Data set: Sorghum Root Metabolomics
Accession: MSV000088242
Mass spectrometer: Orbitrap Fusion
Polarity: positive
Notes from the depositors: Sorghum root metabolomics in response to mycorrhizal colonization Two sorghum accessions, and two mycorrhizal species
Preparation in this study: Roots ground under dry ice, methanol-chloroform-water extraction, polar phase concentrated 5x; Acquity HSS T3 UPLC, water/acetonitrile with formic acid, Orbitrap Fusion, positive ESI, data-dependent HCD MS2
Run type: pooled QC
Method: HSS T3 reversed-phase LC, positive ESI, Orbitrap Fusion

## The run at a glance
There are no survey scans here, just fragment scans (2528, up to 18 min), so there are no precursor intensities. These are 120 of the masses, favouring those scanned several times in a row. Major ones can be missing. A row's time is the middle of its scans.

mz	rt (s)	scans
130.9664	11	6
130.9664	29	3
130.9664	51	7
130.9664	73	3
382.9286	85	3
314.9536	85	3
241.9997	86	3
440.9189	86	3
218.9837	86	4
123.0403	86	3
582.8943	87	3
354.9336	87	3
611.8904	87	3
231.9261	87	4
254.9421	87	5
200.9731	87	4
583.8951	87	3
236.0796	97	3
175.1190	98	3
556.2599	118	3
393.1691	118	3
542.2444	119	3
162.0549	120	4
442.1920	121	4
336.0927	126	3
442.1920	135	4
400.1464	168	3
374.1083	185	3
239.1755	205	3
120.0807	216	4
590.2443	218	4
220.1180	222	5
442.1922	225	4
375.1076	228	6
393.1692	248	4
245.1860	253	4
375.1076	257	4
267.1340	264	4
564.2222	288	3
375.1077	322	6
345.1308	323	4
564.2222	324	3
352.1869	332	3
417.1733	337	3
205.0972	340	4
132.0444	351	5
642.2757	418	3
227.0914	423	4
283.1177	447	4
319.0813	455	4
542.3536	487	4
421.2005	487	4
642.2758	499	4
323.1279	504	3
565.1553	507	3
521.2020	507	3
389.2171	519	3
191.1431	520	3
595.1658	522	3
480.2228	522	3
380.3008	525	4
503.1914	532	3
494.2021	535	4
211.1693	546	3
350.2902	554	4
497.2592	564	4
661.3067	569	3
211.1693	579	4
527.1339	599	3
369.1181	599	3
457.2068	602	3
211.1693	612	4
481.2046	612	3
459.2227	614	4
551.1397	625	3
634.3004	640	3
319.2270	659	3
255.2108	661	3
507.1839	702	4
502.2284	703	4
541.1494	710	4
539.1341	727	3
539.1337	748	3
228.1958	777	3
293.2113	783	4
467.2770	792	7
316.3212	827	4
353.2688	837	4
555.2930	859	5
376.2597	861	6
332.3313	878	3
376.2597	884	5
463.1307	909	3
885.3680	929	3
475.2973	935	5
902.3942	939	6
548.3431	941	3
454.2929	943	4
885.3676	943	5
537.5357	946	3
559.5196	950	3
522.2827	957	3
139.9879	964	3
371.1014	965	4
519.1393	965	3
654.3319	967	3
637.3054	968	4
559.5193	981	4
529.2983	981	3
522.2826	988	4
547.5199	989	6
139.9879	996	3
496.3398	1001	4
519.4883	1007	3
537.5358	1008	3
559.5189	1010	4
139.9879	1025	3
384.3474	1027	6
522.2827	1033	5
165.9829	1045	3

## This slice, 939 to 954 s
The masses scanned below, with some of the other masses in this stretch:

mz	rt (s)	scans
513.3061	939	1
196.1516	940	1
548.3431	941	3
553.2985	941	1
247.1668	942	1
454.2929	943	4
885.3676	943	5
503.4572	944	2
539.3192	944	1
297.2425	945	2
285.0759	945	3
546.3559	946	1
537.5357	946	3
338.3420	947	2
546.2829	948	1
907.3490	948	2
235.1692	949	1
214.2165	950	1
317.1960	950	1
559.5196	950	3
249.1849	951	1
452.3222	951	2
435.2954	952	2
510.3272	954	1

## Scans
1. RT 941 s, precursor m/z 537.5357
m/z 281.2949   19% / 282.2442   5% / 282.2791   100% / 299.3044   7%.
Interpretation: [M+H]+ of C34H68N2O2; probably N-[2-(hexadecanoylamino)ethyl]hexadecanamide, CCCCCCCCCCCCCCCC(=O)NCCNC(=O)CCCCCCCCCCCCCCC or a near isomer. Class: Fatty Acyls.
Assigned peaks: 281.2949 C18H37N2+; 282.2791 C18H36NO+; 299.3044 C18H39N2O+

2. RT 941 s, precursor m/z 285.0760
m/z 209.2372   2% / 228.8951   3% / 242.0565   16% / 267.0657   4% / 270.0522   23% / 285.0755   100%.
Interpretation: [M+H]+ of C16H12O5; a weak lead is Acacetin, COc1ccc(-c2cc(=O)c3c(O)cc(O)cc3o2)cc1 or something close to it.
Assigned peaks: 242.0565 C14H10O4+•; 270.0522 C15H10O5+•; 285.0755 C16H13O5+ precursor
Possible structures for C16H12O5 [M+H]+ (probability): Acacetin, COc1ccc(-c2cc(=O)c3c(O)cc(O)cc3o2)cc1 (21%); Genkwanin, COc1cc(O)c2c(=O)cc(-c3ccc(O)cc3)oc2c1 (8%); none of these (71%)

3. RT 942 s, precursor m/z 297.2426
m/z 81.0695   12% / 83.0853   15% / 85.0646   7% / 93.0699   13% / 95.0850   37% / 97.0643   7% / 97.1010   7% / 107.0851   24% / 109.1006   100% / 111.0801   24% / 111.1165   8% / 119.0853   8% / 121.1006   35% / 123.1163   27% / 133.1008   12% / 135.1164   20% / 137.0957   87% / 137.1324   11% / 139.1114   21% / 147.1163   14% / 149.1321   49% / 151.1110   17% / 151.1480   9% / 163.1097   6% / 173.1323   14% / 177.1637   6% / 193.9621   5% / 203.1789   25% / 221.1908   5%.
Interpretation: The ion is C18H33O3+.
Assigned peaks: 81.0695 C6H9+; 83.0853 C6H11+; 85.0646 C5H9O+; 93.0699 C7H9+; 95.0850 C7H11+; 97.0643 C6H9O+; 97.1010 C7H13+; 107.0851 C8H11+; 109.1006 C8H13+; 111.0801 C7H11O+; 111.1165 C8H15+; 119.0853 C9H11+; 121.1006 C9H13+; 123.1163 C9H15+; 133.1008 C10H13+; 135.1164 C10H15+; 137.0957 C9H13O+; 137.1324 C10H17+; 139.1114 C9H15O+; 147.1163 C11H15+; 149.1321 C11H17+; 151.1110 C10H15O+; 151.1480 C11H19+; 177.1637 C13H21+; 203.1789 C15H23+

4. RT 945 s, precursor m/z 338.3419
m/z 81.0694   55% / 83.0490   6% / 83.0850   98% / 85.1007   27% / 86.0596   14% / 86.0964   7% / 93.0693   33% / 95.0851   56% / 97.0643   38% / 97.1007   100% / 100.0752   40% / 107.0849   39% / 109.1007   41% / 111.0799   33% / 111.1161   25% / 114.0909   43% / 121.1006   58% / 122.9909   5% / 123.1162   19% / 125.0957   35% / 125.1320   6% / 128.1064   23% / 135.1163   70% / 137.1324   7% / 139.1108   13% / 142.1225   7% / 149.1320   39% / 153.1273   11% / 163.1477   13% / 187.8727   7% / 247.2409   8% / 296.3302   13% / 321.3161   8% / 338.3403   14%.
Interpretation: Likely formula C22H43NO ([M+H]+, ion C22H44NO+). Class: Fatty Acyls.
Assigned peaks: 81.0694 C6H9+; 83.0490 C5H7O+; 83.0850 C6H11+; 85.1007 C6H13+; 86.0596 C4H8NO+; 86.0964 C5H12N+; 93.0693 C7H9+; 95.0851 C7H11+; 97.0643 C6H9O+; 97.1007 C7H13+; 100.0752 C5H10NO+; 107.0849 C8H11+; 109.1007 C8H13+; 111.0799 C7H11O+; 111.1161 C8H15+; 114.0909 C6H12NO+; 121.1006 C9H13+; 123.1162 C9H15+; 125.0957 C8H13O+; 125.1320 C9H17+; 128.1064 C7H14NO+; 135.1163 C10H15+; 137.1324 C10H17+; 139.1108 C9H15O+; 142.1225 C8H16NO+; 149.1320 C11H17+; 153.1273 C10H17O+; 163.1477 C12H19+; 296.3302 C20H42N+ (C2H2O lost); 338.3403 C22H44NO+ precursor

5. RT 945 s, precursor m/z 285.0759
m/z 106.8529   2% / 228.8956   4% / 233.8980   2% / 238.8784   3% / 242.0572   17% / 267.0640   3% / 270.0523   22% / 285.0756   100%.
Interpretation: The ion is C16H13O5+.

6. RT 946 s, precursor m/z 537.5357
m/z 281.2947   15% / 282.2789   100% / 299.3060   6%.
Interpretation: [M+H]+ of C34H68N2O2; probably N-[2-(hexadecanoylamino)ethyl]hexadecanamide, CCCCCCCCCCCCCCCC(=O)NCCNC(=O)CCCCCCCCCCCCCCC or a near isomer. Class: Fatty Acyls.
Assigned peaks: 281.2947 C18H37N2+; 282.2789 C18H36NO+

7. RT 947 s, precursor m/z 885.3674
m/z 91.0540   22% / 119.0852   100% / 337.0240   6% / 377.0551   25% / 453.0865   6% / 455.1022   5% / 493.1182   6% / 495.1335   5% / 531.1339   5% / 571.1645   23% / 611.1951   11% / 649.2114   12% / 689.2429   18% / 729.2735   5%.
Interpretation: [M+H]+ of C53H58O8P2; best candidate, uncertain: CC(C)(c1ccccc1)c1ccc(OP2(=O)OCC3(CO2)COP(=O)(Oc2ccc(C(C)(C)c4ccccc4)cc2C(C)(C)c2ccccc2)OC3)c(C(C)(C)c2ccccc2)c1.
Assigned peaks: 91.0540 C7H7+; 119.0852 C9H11+; 337.0240 C18H10O5P+; 377.0551 C21H14O5P+; 453.0865 C27H18O5P+; 455.1022 C27H20O5P+; 493.1182 C30H22O5P+; 495.1335 C30H24O5P+; 531.1339 C33H24O5P+; 571.1645 C36H28O5P+; 649.2114 C42H34O5P+; 689.2429 C45H38O5P+; 729.2735 C41H47O8P2+
Possible structures for C53H58O8P2 [M+H]+ (probability): CC(C)(c1ccccc1)c1ccc(OP2(=O)OCC3(CO2)COP(=O)(Oc2ccc(C(C)(C)c4ccccc4)cc2C(C)(C)c2ccccc2)OC3)c(C(C)(C)c2ccccc2)c1 (58%); none of these (42%)

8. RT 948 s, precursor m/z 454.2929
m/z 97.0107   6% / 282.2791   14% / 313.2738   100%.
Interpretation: The ion is C21H45NO7P+.

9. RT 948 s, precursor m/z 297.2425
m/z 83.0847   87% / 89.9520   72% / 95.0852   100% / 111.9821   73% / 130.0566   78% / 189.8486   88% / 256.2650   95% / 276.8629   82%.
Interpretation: Likely formula C18H32O3 ([M+H]+, ion C18H33O3+). Much of the strong signal is not assigned to this ion.

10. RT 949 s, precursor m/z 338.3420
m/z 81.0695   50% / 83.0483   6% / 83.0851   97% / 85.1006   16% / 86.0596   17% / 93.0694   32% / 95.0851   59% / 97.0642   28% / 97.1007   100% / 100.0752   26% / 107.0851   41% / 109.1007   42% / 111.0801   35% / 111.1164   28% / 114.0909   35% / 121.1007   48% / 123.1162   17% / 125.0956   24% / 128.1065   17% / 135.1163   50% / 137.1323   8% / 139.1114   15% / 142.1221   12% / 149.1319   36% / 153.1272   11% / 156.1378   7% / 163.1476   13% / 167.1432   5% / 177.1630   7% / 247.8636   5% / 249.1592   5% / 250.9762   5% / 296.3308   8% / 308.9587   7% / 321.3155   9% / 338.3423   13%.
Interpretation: Likely formula C22H43NO ([M+H]+, ion C22H44NO+). Class: Fatty Acyls.
Assigned peaks: 81.0695 C6H9+; 83.0483 C5H7O+; 83.0851 C6H11+; 85.1006 C6H13+; 86.0596 C4H8NO+; 93.0694 C7H9+; 95.0851 C7H11+; 97.0642 C6H9O+; 97.1007 C7H13+; 100.0752 C5H10NO+; 107.0851 C8H11+; 109.1007 C8H13+; 111.0801 C7H11O+; 111.1164 C8H15+; 114.0909 C6H12NO+; 121.1007 C9H13+; 123.1162 C9H15+; 125.0956 C8H13O+; 128.1065 C7H14NO+; 135.1163 C10H15+; 137.1323 C10H17+; 139.1114 C9H15O+; 142.1221 C8H16NO+; 149.1319 C11H17+; 153.1272 C10H17O+; 156.1378 C9H18NO+; 163.1476 C12H19+; 167.1432 C11H19O+; 177.1630 C13H21+; 296.3308 C20H42N+ (C2H2O lost); 338.3423 C22H44NO+ precursor

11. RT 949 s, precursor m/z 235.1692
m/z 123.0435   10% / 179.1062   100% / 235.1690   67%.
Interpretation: The ion is C15H23O2+.
Assigned peaks: 123.0435 C7H7O2+; 179.1062 C11H15O2+ (C4H8 lost); 235.1690 C15H23O2+ precursor

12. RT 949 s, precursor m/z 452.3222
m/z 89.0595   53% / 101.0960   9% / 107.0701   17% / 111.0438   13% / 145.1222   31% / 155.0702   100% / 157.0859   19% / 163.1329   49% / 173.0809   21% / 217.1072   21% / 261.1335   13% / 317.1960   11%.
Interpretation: [M+NH4]+ of C22H42O8; best candidate, uncertain: Bis[2-(2-butoxyethoxy)ethyl] hexandioate, CCCCOCCOCCOC(=O)CCCCC(=O)OCCOCCOCCCC.
Assigned peaks: 89.0595 C4H9O2+; 101.0960 C6H13O+; 107.0701 C4H11O3+; 111.0438 C6H7O2+; 145.1222 C8H17O2+; 155.0702 C8H11O3+; 157.0859 C8H13O3+; 163.1329 C8H19O3+; 173.0809 C8H13O4+; 217.1072 C10H17O5+
Possible structures for C22H42O8 [M+NH4]+ (probability): Bis[2-(2-butoxyethoxy)ethyl] hexandioate, CCCCOCCOCCOC(=O)CCCCC(=O)OCCOCCOCCCC (65%); bis[2-[2-(2-methylpropoxy)ethoxy]ethyl] hexanedioate, CC(C)COCCOCCOC(=O)CCCCC(=O)OCCOCCOCC(C)C (5%); none of these (30%)

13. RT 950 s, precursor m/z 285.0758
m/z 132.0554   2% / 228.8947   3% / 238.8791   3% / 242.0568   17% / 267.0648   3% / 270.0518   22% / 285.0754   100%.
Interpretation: [M+H]+ of C16H12O5; a weak lead is Acacetin, COc1ccc(-c2cc(=O)c3c(O)cc(O)cc3o2)cc1 or something close to it.
Assigned peaks: 242.0568 C14H10O4+•; 267.0648 C16H11O4+ (H2O lost); 270.0518 C15H10O5+•; 285.0754 C16H13O5+ precursor
Possible structures for C16H12O5 [M+H]+ (probability): Acacetin, COc1ccc(-c2cc(=O)c3c(O)cc(O)cc3o2)cc1 (21%); Genkwanin, COc1cc(O)c2c(=O)cc(-c3ccc(O)cc3)oc2c1 (8%); none of these (71%)

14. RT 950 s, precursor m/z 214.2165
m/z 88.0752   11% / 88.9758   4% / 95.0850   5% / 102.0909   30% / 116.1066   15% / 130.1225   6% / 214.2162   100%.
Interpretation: Likely formula C13H27NO ([M+H]+, ion C13H28NO+).
Assigned peaks: 88.0752 C4H10NO+; 95.0850 C7H11+; 102.0909 C5H12NO+; 116.1066 C6H14NO+ (C7H14 lost); 130.1225 C7H16NO+ (C6H12 lost); 214.2162 C13H28NO+ precursor
Possible structures for C13H27NO [M+H]+ (probability): N-methyldodecanamide, CCCCCCCCCCCC(=O)NC (21%); Tridecanamide, CCCCCCCCCCCCC(N)=O (13%); none of these (66%)

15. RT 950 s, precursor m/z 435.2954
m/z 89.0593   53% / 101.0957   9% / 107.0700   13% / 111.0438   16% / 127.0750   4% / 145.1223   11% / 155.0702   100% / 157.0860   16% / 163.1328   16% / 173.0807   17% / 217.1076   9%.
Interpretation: Appears at about the same time as scan 12, and together they fit one molecule, C22H42O8, as [M+NH4]+ there and [M+H]+ here. C22H42O8, seen as [M+H]+. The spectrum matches Bis[2-(2-butoxyethoxy)ethyl] hexandioate, CCCCOCCOCCOC(=O)CCCCC(=O)OCCOCCOCCCC (MSI level 2). A positional isomer or stereoisomer could give the same spectrum.
Assigned peaks: 89.0593 C4H9O2+; 101.0957 C6H13O+ (piece *CCOCCCC); 107.0700 C4H11O3+; 111.0438 C6H7O2+; 127.0750 C7H11O2+; 145.1223 C8H17O2+ (piece *CCOCCOCCCC); 155.0702 C8H11O3+; 157.0860 C8H13O3+; 163.1328 C8H19O3+ (piece *OCCOCCOCCCC); 173.0807 C8H13O4+

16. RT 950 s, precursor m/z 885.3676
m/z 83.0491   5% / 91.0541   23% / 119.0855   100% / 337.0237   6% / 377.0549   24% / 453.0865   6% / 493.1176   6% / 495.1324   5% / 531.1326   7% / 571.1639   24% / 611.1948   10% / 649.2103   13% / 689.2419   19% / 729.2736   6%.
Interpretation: [M+H]+ of C53H58O8P2; best candidate, uncertain: CC(C)(c1ccccc1)c1ccc(OP2(=O)OCC3(CO2)COP(=O)(Oc2ccc(C(C)(C)c4ccccc4)cc2C(C)(C)c2ccccc2)OC3)c(C(C)(C)c2ccccc2)c1.
Assigned peaks: 83.0491 C5H7O+; 91.0541 C7H7+; 119.0855 C9H11+; 453.0865 C27H18O5P+; 493.1176 C30H22O5P+; 729.2736 C41H47O8P2+
Possible structures for C53H58O8P2 [M+H]+ (probability): CC(C)(c1ccccc1)c1ccc(OP2(=O)OCC3(CO2)COP(=O)(Oc2ccc(C(C)(C)c4ccccc4)cc2C(C)(C)c2ccccc2)OC3)c(C(C)(C)c2ccccc2)c1 (58%); none of these (42%)

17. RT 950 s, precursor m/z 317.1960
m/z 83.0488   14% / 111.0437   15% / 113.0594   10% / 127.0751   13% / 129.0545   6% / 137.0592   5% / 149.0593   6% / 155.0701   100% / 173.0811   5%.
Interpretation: Tentative composition C16H29O6+.
Assigned peaks: 83.0488 C5H7O+; 111.0437 C6H7O2+; 113.0594 C6H9O2+; 127.0751 C7H11O2+; 129.0545 C6H9O3+; 137.0592 C8H9O2+; 149.0593 C9H9O2+; 155.0701 C8H11O3+; 173.0811 C8H13O4+
Possible structures for C16H30O7 [M+H-H2O]+ (probability): 6-[2-[2-(2-butoxyethoxy)ethoxy]ethoxy]-6-oxohexanoic acid, CCCCOCCOCCOCCOC(=O)CCCCC(=O)O (18%); CCCCOCCOCCOC(=O)CCCCC(=O)OCCO (in silico) (6%); none of these (76%)

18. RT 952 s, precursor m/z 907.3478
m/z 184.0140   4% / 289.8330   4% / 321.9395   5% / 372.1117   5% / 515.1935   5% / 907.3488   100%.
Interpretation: Comes out with scan 7, and together they fit one molecule, C53H58O8P2, as [M+H]+ there and [M+Na]+ here. The ion is then C53H58NaO8P2+.

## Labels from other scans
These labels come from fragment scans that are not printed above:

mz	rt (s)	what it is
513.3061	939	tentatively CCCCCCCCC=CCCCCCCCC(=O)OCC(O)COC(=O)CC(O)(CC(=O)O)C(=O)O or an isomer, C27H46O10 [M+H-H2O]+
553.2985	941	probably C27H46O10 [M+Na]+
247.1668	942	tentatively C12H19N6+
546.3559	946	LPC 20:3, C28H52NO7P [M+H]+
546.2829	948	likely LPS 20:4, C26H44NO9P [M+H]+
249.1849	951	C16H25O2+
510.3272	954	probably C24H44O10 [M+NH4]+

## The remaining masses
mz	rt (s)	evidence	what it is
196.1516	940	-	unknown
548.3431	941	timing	probably [M+NH4]+ of the molecule that gives 513.3061 (C27H46O10)
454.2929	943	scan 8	probably C21H45NO7P+
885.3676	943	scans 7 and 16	tentatively CC(C)(c1ccccc1)c1ccc(OP2(=O)OCC3(CO2)COP(=O)(Oc2ccc(C(C)(C)c4ccccc4)cc2C(C)(C)c2ccccc2)OC3)c(C(C)(C)c2ccccc2)c1, C53H58O8P2 [M+H]+, usually a lab contaminant
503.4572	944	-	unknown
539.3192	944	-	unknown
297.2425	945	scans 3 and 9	probably C18H32O3 [M+H]+ (the spectrum may be mixed)
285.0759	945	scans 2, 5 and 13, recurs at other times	tentatively Acacetin or an isomer, C16H12O5 [M+H]+ (perhaps background, or a peak's tail)
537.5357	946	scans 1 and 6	likely N-[2-(hexadecanoylamino)ethyl]hexadecanamide or an isomer, C34H68N2O2 [M+H]+, usually a lab contaminant
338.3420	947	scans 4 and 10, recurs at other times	probably C22H43NO [M+H]+ (perhaps background, or a peak's tail)
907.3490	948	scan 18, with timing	probably [M+Na]+ of the molecule that gives 885.3676 (C53H58O8P2), usually a lab contaminant
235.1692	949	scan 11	C15H23O2+
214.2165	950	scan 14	probably C13H27NO [M+H]+
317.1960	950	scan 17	tentatively C16H29O6+
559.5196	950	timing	probably [M+Na]+ of the molecule that gives 537.5357 (likely N-[2-(hexadecanoylamino)ethyl]hexadecanamide or an isomer), usually a lab contaminant
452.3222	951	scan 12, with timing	probably [M+NH4]+ of the molecule that gives 435.2954 (putatively Bis[2-(2-butoxyethoxy)ethyl] hexandioate), usually a lab contaminant
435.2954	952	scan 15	putatively Bis[2-(2-butoxyethoxy)ethyl] hexandioate, C22H42O8 [M+H]+, usually a lab contaminant

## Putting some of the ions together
- At 939 s, 2 masses probably come from one molecule, tentatively CCCCCCCCC=CCCCCCCCC(=O)OCC(O)COC(=O)CC(O)(CC(=O)O)C(=O)O or an isomer (C27H46O10): 513.3061 [M+H-H2O]+ and 548.3431 [M+NH4]+.
- At 943 s, 2 masses probably come from one molecule, tentatively CC(C)(c1ccccc1)c1ccc(OP2(=O)OCC3(CO2)COP(=O)(Oc2ccc(C(C)(C)c4ccccc4)cc2C(C)(C)c2ccccc2)OC3)c(C(C)(C)c2ccccc2)c1 (C53H58O8P2), usually a lab contaminant: 885.3676 [M+H]+ and 907.3490 [M+Na]+.
- At 946 s, 2 masses probably come from one molecule, likely N-[2-(hexadecanoylamino)ethyl]hexadecanamide or an isomer (C34H68N2O2), usually a lab contaminant: 537.5357 [M+H]+ and 559.5196 [M+Na]+.
- At 952 s, 2 masses probably come from one molecule, putatively Bis[2-(2-butoxyethoxy)ethyl] hexandioate (C22H42O8), usually a lab contaminant: 435.2954 [M+H]+ and 452.3222 [M+NH4]+.